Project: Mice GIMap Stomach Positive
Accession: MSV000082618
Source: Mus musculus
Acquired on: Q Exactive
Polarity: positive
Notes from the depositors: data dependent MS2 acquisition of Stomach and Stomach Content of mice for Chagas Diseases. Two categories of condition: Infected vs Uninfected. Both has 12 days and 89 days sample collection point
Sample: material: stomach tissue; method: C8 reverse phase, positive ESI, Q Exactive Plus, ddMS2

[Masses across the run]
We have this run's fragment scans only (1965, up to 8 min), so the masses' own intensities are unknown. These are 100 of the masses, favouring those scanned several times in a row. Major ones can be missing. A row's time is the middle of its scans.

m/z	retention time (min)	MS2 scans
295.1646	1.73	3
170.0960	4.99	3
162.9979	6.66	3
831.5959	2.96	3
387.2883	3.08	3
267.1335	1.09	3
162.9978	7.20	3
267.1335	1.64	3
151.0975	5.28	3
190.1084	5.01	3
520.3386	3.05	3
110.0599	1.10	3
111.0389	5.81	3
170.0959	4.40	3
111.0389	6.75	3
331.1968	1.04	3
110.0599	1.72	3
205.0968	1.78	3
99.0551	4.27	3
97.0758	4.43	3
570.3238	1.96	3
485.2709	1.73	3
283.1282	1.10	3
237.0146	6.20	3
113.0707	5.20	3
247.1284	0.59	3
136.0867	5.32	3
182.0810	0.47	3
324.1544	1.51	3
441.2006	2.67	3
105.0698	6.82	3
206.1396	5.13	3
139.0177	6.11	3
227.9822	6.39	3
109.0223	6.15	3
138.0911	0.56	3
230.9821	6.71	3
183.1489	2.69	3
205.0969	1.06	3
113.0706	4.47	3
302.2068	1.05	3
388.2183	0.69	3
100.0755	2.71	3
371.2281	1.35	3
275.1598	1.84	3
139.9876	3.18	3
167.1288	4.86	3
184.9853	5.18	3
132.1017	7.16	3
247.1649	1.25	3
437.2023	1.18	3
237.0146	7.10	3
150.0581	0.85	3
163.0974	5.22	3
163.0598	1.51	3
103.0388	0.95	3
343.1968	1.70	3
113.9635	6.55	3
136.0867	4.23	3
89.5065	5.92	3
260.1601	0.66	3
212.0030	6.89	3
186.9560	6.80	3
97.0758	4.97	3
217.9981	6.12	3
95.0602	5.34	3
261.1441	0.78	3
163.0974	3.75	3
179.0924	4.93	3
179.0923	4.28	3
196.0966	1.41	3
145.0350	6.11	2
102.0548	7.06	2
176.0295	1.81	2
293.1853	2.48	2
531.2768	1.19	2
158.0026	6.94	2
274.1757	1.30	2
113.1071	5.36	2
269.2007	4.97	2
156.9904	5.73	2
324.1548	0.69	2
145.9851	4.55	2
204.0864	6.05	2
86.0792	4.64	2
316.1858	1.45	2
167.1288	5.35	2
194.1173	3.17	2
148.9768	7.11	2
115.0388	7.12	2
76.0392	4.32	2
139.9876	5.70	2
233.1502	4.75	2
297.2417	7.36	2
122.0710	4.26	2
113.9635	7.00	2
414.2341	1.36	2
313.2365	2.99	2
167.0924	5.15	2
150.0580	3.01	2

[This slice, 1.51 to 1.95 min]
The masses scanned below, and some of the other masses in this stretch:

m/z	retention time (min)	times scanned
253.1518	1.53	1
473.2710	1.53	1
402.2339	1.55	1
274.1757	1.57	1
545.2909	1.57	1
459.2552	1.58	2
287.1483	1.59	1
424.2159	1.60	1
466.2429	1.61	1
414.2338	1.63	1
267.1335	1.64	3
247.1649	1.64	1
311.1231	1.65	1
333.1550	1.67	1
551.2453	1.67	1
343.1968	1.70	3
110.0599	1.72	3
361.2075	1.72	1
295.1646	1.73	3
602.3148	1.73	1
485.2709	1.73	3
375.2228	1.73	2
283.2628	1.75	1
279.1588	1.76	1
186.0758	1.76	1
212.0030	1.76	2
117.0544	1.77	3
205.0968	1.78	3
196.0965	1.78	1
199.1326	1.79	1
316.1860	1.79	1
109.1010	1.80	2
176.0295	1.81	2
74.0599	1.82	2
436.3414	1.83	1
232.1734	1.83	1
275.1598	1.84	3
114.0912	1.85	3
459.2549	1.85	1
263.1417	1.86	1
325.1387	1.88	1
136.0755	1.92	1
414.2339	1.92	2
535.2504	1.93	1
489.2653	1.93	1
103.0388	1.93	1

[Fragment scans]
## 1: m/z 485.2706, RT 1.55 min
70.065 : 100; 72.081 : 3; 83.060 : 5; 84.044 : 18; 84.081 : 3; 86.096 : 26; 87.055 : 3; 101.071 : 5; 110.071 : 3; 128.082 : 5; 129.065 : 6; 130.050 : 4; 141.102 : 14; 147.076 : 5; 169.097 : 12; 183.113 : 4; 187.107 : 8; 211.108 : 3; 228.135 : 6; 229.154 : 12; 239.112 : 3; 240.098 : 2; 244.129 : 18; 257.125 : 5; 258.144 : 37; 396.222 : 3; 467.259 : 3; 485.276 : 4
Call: Likely formula C21H36N6O7 ([M+H]+, ion C21H37N6O7+). Class: Polypeptides.
Structure candidates for C21H36N6O7 [M+H]+, most likely first: CCC(C)C(NC(=O)C1CCCN1C(=O)C(CCC(N)=O)NC(=O)C(N)CCC(N)=O)C(=O)O (in silico), p=11%; CC(C)CC(NC(=O)C1CCCN1C(=O)C(CCC(N)=O)NC(=O)C(N)CCC(N)=O)C(=O)O (in silico), p=6%; other, p=83%
Annotated peaks: m/z 485.276 C21H37N6O7+ (precursor); m/z 258.144 C11H20N3O4+; m/z 244.129 C10H18N3O4+; m/z 229.154 C11H21N2O3+; m/z 228.135 C10H18N3O3+; m/z 187.107 C8H15N2O3+; m/z 183.113 C9H15N2O2+; m/z 169.097 C8H13N2O2+; m/z 147.076 C5H11N2O3+; m/z 141.102 C7H13N2O+; m/z 130.050 C5H8NO3+; m/z 129.065 C5H9N2O2+; m/z 128.082 C5H10N3O+; m/z 101.071 C4H9N2O+; m/z 86.096 C5H12N+; m/z 84.044 C4H6NO+; m/z 83.060 C4H7N2+; m/z 70.065 C4H8N+

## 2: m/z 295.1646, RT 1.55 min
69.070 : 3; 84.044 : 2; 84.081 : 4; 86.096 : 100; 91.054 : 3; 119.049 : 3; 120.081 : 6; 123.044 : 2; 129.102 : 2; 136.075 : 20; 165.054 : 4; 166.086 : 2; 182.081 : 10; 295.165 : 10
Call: Tentatively H-Leu-Tyr-OH, CC(C)CC(N)C(=O)NC(Cc1ccc(O)cc1)C(=O)O or a related isomer (C15H22N2O4, [M+H]+). Class: Carboxylic acids and derivatives.
Annotated peaks: m/z 295.165 C15H23N2O4+ (precursor); m/z 182.081 C9H12NO3+; m/z 165.054 C9H9O3+; m/z 136.075 C8H10NO+; m/z 120.081 C8H10N+; m/z 86.096 C5H12N+; m/z 84.081 C5H10N+

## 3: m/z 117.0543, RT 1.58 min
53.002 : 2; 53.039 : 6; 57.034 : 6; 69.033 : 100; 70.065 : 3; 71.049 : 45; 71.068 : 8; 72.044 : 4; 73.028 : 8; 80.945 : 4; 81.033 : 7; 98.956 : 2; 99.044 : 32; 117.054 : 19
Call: Likely formula C5H8O3 ([M+H]+, ion C5H9O3+).
Structure candidates, most likely first: 3,7-dioxabicyclo[4.1.0]heptan-5-ol, OC1COCC2OC12 as [M+H]+, p=5%; 2,5-Anhydro-xylitol, OCC1OCC(O)C1O as [M+H-H2O]+, p=4%; 2-(hydroxymethyl)-2,3-dihydrofuran-3-ol, OCC1OC=CC1O as [M+H]+, p=4%; 2,6-dioxabicyclo[3.2.0]heptan-4-ol, OC1COC2COC12 as [M+H]+, p=3%; other, p=84%
Annotated peaks: m/z 117.054 C5H9O3+ (precursor); m/z 99.044 C5H7O2+ (H2O lost); m/z 81.033 C5H5O+ (2 H2O lost); m/z 73.028 C3H5O2+ (C2H4O lost); m/z 71.049 C4H7O+ (CH2O2 lost); m/z 69.033 C4H5O+ (CH4O2 lost); m/z 57.034 C3H5O+ (C2H4O2 lost); m/z 53.039 C4H5+ (CH2O2 + H2O lost)

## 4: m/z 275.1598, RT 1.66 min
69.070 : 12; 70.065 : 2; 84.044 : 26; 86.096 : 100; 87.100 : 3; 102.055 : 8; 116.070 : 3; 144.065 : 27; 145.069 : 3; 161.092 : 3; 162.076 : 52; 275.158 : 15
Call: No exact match. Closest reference: Leu-Glu, CC(C)CC(N)C(=O)NC(CCC(=O)O)C(=O)O ([M+H]+ 261.1445), shifted by +14.0157 (+CH2). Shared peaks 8, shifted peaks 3. That gives C12H22N2O5 ([M+H]+). Likely change: one more CH2 (methylated form or homolog). The formula is firmer than the structure.
Annotated peaks: m/z 275.158 C12H23N2O5+ (precursor); m/z 162.076 C6H12NO4+; m/z 161.092 C6H13N2O3+; m/z 144.065 C6H10NO3+; m/z 116.070 C5H10NO2+; m/z 102.055 C4H8NO2+; m/z 86.096 C5H12N+; m/z 84.044 C4H6NO+; m/z 70.065 C4H8N+; m/z 69.070 C5H9+

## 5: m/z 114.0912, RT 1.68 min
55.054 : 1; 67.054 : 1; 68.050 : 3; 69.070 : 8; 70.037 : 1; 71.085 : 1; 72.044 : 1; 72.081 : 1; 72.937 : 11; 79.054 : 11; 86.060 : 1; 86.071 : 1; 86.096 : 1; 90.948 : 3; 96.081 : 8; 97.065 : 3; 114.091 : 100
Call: Tentatively Caprolactam, OC1=NCCCCC1 (C6H11NO, [M+H]+).
Structure candidates, most likely first: Caprolactam, OC1=NCCCCC1 as [M+H]+, p=53%; Aminocaproic acid, NCCCCCC(=O)O as [M+H-H2O]+, p=4%; other, p=43%
Annotated peaks: m/z 114.091 C6H12NO+ (precursor); m/z 97.065 C6H9O+ (NH3 lost); m/z 96.081 C6H10N+ (H2O lost); m/z 86.096 C5H12N+ (CO lost); m/z 86.060 C4H8NO+ (C2H4 lost); m/z 79.054 C6H7+ (H2O + NH3 lost); m/z 72.081 C4H10N+ (C2H2O lost); m/z 72.044 C3H6NO+ (C3H6 lost); m/z 71.085 C5H11+ (HNCO lost); m/z 69.070 C5H9+ (CH3NO lost); m/z 68.050 C4H6N+ (C2H6O lost); m/z 67.054 C5H7+ (CH5NO lost); m/z 55.054 C4H7+ (C2H5NO lost)

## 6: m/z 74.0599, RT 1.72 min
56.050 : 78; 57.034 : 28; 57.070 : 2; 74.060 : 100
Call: Tentatively Aminoacetone, CC(=O)CN (C3H7NO, [M+H]+).
Structure candidates for C3H7NO [M+H]+, most likely first: Aminoacetone, CC(=O)CN, p=52%; other, p=48%
Annotated peaks: m/z 74.060 C3H8NO+ (precursor); m/z 57.034 C3H5O+ (NH3 lost); m/z 56.050 C3H6N+ (H2O lost)

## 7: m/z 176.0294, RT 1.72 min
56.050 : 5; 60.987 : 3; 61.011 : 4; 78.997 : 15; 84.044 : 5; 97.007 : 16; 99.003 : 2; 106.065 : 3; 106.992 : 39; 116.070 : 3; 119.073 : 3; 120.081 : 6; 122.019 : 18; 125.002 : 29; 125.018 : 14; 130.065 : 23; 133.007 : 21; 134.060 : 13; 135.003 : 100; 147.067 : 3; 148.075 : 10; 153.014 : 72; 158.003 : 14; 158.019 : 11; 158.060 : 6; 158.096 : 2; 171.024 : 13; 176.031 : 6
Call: Neutral losses: H2O to 158.019.

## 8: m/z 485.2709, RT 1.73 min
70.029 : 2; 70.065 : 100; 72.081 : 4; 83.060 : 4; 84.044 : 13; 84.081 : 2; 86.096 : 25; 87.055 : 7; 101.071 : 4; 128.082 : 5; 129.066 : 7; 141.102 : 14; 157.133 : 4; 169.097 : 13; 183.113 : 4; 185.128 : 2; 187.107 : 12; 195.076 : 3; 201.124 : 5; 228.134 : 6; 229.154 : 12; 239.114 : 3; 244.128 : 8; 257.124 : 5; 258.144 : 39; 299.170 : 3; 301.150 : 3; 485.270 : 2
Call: Ion formula C21H37N6O7+; adduct and structure open. Class: Polypeptides.
Annotated peaks: m/z 485.270 C21H37N6O7+ (precursor); m/z 258.144 C11H20N3O4+; m/z 257.124 C10H17N4O4+; m/z 244.128 C10H18N3O4+; m/z 229.154 C11H21N2O3+; m/z 228.134 C10H18N3O3+; m/z 201.124 C9H17N2O3+; m/z 187.107 C8H15N2O3+; m/z 169.097 C8H13N2O2+; m/z 141.102 C7H13N2O+; m/z 129.066 C5H9N2O2+; m/z 128.082 C5H10N3O+; m/z 101.071 C4H9N2O+; m/z 87.055 C3H7N2O+; m/z 86.096 C5H12N+; m/z 84.044 C4H6NO+; m/z 72.081 C4H10N+; m/z 70.065 C4H8N+

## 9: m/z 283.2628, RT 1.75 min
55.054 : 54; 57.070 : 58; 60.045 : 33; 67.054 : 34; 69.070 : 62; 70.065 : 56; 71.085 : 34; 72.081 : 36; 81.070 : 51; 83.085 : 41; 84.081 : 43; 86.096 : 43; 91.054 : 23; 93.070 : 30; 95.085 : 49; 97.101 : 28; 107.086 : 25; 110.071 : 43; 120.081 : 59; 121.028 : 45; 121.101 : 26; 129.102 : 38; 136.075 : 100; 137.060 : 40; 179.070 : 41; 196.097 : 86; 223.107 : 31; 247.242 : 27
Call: Neutral losses: 2 H2O to 247.242. Fragments with one fitting formula: 97.101 C7H13+, 95.085 C7H11+, 83.085 C6H11+, 81.070 C6H9+, 72.081 C4H10N+, 71.085 C5H11+, 70.065 C4H8N+, 69.070 C5H9+, 67.054 C5H7+, 60.045 C2H6NO+, 57.070 C4H9+, 55.054 C4H7+. Often a marker: 70.065 (proline immonium); isomers are possible.

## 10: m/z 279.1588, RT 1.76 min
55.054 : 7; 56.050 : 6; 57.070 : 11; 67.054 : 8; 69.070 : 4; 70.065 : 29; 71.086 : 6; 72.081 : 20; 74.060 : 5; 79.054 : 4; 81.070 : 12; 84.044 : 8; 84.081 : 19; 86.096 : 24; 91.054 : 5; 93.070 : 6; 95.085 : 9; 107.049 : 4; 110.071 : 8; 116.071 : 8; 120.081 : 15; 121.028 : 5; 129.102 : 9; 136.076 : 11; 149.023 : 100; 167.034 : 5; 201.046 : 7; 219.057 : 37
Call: Fragments with one fitting formula: 129.102 C6H13N2O+, 120.081 C8H10N+, 116.071 C5H10NO2+, 110.071 C5H8N3+, 95.085 C7H11+, 93.070 C7H9+, 86.096 C5H12N+, 84.081 C5H10N+, 84.044 C4H6NO+, 81.070 C6H9+, 72.081 C4H10N+, 71.086 C5H11+, 70.065 C4H8N+, 67.054 C5H7+, 57.070 C4H9+, 56.050 C3H6N+, 55.054 C4H7+. Often a marker: 120.081 (phenylalanine immonium), 86.096 (leucine or isoleucine immonium), 84.081 (lysine or pipecolate immonium); isomers are possible.

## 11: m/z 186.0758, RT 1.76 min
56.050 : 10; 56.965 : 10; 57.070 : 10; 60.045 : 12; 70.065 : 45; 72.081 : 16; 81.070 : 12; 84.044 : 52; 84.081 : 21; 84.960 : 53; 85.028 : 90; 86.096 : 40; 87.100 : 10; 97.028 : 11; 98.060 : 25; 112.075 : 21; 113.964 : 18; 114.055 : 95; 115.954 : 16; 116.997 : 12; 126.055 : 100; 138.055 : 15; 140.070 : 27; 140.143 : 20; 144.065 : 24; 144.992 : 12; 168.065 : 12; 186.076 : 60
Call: Ion formula probably C8H12NO4+.
Annotated peaks: m/z 186.076 C8H12NO4+ (precursor); m/z 168.065 C8H10NO3+ (H2O lost); m/z 144.065 C6H10NO3+ (C2H2O lost); m/z 140.070 C7H10NO2+ (CH2O2 lost); m/z 138.055 C7H8NO2+ (CH4O2 lost); m/z 126.055 C6H8NO2+ (C2H4O2 lost); m/z 114.055 C5H8NO2+ (C3H4O2 lost); m/z 112.075 C6H10NO+ (C2H2O3 lost); m/z 98.060 C5H8NO+ (C3H4O3 lost); m/z 97.028 C5H5O2+ (C3H7NO2 lost); m/z 86.096 C5H12N+ (C3O4 lost); m/z 85.028 C4H5O2+; m/z 84.081 C5H10N+; m/z 84.044 C4H6NO+; m/z 81.070 C6H9+; m/z 72.081 C4H10N+; m/z 70.065 C4H8N+; m/z 60.045 C2H6NO+; m/z 57.070 C4H9+; m/z 56.050 C3H6N+

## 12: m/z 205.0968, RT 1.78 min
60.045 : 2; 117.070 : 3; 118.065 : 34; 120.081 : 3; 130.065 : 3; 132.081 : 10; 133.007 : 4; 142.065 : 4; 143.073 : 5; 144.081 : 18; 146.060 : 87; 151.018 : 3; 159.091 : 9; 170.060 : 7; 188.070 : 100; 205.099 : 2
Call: Tryptophan, C11H12N2O2, [M+H]+, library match (level 2). SMILES NC(Cc1c[nH]c2ccccc12)C(=O)O. Class: Organoheterocyclic compounds > Indoles and derivatives.
Annotated peaks: m/z 205.099 C11H13N2O2+ (precursor); m/z 188.070 C11H10NO2+ (NH3 lost); m/z 170.060 C11H8NO+ (H2O + NH3 lost); m/z 159.091 C10H11N2+ tryptophan immonium; m/z 146.060 C9H8NO+ (C2H5NO lost); m/z 144.081 C10H10N+ (CH3NO2 lost); m/z 142.065 C10H8N+ (CH5NO2 lost); m/z 132.081 C9H10N+ (C2H3NO2 lost); m/z 130.065 C9H8N+ indolylmethyl (quinolinium); m/z 118.065 C8H8N+ (C3H5NO2 lost); m/z 117.070 C9H9+ (C2H4N2O2 lost)

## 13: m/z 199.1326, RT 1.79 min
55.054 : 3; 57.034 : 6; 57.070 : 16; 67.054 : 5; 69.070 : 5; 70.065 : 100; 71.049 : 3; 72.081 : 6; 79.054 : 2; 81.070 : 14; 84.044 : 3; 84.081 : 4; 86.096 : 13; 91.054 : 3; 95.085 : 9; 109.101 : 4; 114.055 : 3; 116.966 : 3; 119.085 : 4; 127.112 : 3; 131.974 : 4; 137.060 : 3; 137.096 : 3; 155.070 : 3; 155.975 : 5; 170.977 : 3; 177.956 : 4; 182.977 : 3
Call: Fragments with one fitting formula: 95.085 C7H11+, 81.070 C6H9+, 67.054 C5H7+, 57.070 C4H9+, 57.034 C3H5O+.

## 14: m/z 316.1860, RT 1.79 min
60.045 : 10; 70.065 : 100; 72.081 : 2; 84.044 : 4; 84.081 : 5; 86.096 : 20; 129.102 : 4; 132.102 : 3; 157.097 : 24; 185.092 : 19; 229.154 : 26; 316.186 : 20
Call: Tentatively Ser-Pro-Ile, CCC(C)C(NC(=O)C1CCCN1C(=O)C(N)CO)C(=O)O or a related isomer (C14H25N3O5, [M+H]+).
Annotated peaks: m/z 316.186 C14H26N3O5+ (precursor); m/z 229.154 C11H21N2O3+ (C3H5NO2 lost); m/z 185.092 C8H13N2O3+; m/z 157.097 C7H13N2O2+; m/z 129.102 C6H13N2O+; m/z 86.096 C5H12N+; m/z 84.081 C5H10N+; m/z 70.065 C4H8N+; m/z 60.045 C2H6NO+

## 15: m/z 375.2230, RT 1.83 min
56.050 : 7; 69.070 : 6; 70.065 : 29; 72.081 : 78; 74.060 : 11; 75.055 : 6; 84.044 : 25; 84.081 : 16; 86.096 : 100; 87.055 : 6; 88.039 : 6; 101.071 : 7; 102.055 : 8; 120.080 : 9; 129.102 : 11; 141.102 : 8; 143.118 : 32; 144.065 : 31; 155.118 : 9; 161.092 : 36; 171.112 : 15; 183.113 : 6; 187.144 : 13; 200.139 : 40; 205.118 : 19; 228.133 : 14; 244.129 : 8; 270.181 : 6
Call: Likely formula C16H30N4O6 ([M+H]+, ion C16H31N4O6+).
Annotated peaks: m/z 270.181 C13H24N3O3+; m/z 244.129 C10H18N3O4+; m/z 228.133 C10H18N3O3+; m/z 205.118 C8H17N2O4+; m/z 200.139 C9H18N3O2+; m/z 187.144 C9H19N2O2+; m/z 183.113 C9H15N2O2+; m/z 171.112 C8H15N2O2+; m/z 161.092 C6H13N2O3+; m/z 155.118 C8H15N2O+; m/z 144.065 C6H10NO3+; m/z 143.118 C7H15N2O+; m/z 141.102 C7H13N2O+; m/z 129.102 C6H13N2O+; m/z 120.080 C8H10N+; m/z 102.055 C4H8NO2+; m/z 101.071 C4H9N2O+; m/z 88.039 C3H6NO2+; m/z 87.055 C3H7N2O+; m/z 86.096 C5H12N+; m/z 84.081 C5H10N+; m/z 84.044 C4H6NO+; m/z 75.055 C2H7N2O+; m/z 74.060 C3H8NO+; m/z 72.081 C4H10N+; m/z 70.065 C4H8N+; m/z 69.070 C5H9+; m/z 56.050 C3H6N+

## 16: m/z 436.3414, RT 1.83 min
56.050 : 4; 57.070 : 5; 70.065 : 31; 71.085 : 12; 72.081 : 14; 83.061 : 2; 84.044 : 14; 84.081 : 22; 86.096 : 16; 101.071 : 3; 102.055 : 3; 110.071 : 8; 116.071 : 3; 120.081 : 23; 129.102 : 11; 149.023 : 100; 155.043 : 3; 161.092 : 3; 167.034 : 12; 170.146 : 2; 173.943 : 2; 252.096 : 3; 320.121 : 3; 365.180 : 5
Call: Ion formula C26H46NO4+; adduct and structure open. Class: Benzene and substituted derivatives.
Annotated peaks: m/z 167.034 C8H7O4+; m/z 149.023 C8H5O3+; m/z 71.085 C5H11+; m/z 57.070 C4H9+

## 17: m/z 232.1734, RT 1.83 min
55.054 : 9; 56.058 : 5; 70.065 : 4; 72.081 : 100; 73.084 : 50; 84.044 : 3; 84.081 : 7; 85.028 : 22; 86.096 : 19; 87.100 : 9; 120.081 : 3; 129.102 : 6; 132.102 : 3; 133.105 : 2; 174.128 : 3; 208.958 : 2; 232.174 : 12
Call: Likely formula C11H22N2O3 ([M+H]+, ion C11H23N2O3+). Class: Carboxylic acids and derivatives. What was isolated is the M+1 isotope of that ion.

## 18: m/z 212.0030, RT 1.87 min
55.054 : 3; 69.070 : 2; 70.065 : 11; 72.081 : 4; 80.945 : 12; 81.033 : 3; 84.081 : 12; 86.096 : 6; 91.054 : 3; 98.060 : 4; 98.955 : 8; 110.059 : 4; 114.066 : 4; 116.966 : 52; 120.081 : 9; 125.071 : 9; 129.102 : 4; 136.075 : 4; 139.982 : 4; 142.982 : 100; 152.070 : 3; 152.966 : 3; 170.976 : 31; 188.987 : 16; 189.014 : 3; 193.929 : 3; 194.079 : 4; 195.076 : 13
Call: Unassigned.

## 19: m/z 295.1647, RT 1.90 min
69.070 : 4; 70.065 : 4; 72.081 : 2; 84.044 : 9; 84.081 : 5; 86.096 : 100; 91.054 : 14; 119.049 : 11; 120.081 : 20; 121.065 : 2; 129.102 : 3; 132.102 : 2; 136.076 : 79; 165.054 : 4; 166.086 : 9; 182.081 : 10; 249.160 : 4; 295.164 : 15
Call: Tentatively H-Leu-Tyr-OH, CC(C)CC(N)C(=O)NC(Cc1ccc(O)cc1)C(=O)O or a related isomer (C15H22N2O4, [M+H]+). Class: Carboxylic acids and derivatives.
Annotated peaks: m/z 295.164 C15H23N2O4+ (precursor); m/z 249.160 C14H21N2O2+ (CH2O2 lost); m/z 182.081 C9H12NO3+; m/z 166.086 C9H12NO2+; m/z 136.076 C8H10NO+; m/z 120.081 C8H10N+; m/z 119.049 C8H7O+; m/z 91.054 C7H7+; m/z 86.096 C5H12N+; m/z 84.081 C5H10N+; m/z 84.044 C4H6NO+

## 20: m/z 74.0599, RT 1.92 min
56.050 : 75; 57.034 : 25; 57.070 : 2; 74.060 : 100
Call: Tentatively Aminoacetone, CC(=O)CN (C3H7NO, [M+H]+).
Structure candidates for C3H7NO [M+H]+, most likely first: Aminoacetone, CC(=O)CN, p=52%; other, p=48%
Annotated peaks: m/z 74.060 C3H8NO+ (precursor); m/z 57.034 C3H5O+ (NH3 lost); m/z 56.050 C3H6N+ (H2O lost)

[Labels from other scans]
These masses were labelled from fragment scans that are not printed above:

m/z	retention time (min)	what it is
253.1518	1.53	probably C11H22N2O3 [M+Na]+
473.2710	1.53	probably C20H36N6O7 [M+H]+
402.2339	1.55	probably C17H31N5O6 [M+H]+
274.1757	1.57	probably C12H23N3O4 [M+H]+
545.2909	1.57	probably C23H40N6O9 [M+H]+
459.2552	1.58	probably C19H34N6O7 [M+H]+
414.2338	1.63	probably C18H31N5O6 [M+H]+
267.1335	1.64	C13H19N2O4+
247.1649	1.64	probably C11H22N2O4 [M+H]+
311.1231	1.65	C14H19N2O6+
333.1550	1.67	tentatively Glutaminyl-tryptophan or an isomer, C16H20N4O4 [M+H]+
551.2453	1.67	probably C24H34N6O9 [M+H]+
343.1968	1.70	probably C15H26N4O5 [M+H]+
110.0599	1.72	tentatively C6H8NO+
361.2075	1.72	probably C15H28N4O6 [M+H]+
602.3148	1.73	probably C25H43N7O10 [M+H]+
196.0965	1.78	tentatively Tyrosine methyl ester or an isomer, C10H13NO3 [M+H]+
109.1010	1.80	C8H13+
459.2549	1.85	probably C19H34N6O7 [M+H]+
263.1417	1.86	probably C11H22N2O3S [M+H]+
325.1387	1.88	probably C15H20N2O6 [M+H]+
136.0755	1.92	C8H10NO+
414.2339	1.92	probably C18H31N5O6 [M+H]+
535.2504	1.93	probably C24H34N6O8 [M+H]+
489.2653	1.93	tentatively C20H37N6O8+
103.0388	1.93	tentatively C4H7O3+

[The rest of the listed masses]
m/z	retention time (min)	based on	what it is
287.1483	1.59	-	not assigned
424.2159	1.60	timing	probably [M+Na]+ of the molecule that gives 402.2339 (C17H31N5O6)
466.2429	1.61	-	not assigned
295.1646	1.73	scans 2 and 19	tentatively H-Leu-Tyr-OH or an isomer, C15H22N2O4 [M+H]+
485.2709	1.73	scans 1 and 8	probably C21H36N6O7 [M+H]+
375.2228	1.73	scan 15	probably C16H30N4O6 [M+H]+
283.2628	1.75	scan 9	not assigned
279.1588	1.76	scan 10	not assigned
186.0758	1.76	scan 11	tentatively C8H12NO4+
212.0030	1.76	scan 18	not assigned
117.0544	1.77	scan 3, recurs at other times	probably C5H8O3 [M+H]+ (perhaps background, or a peak's tail)
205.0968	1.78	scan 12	putatively Tryptophan, C11H12N2O2 [M+H]+
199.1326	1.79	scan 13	not assigned
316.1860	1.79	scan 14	tentatively Ser-Pro-Ile or an isomer, C14H25N3O5 [M+H]+
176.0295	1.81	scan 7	not assigned
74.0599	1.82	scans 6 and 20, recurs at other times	tentatively Aminoacetone, C3H7NO [M+H]+ (perhaps background, or a peak's tail)
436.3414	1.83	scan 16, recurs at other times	C26H46NO4+ (perhaps background, or a peak's tail)
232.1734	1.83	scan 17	perhaps an isotope peak of C11H23N2O3+
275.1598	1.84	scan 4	probably C12H22N2O5 [M+H]+
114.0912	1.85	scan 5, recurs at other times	tentatively Caprolactam, C6H11NO [M+H]+, usually a lab contaminant (perhaps background, or a peak's tail)

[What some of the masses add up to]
- At 1.55 min, 2 masses probably come from one molecule, C17H31N5O6: 402.2339 [M+H]+ and 424.2159 [M+Na]+.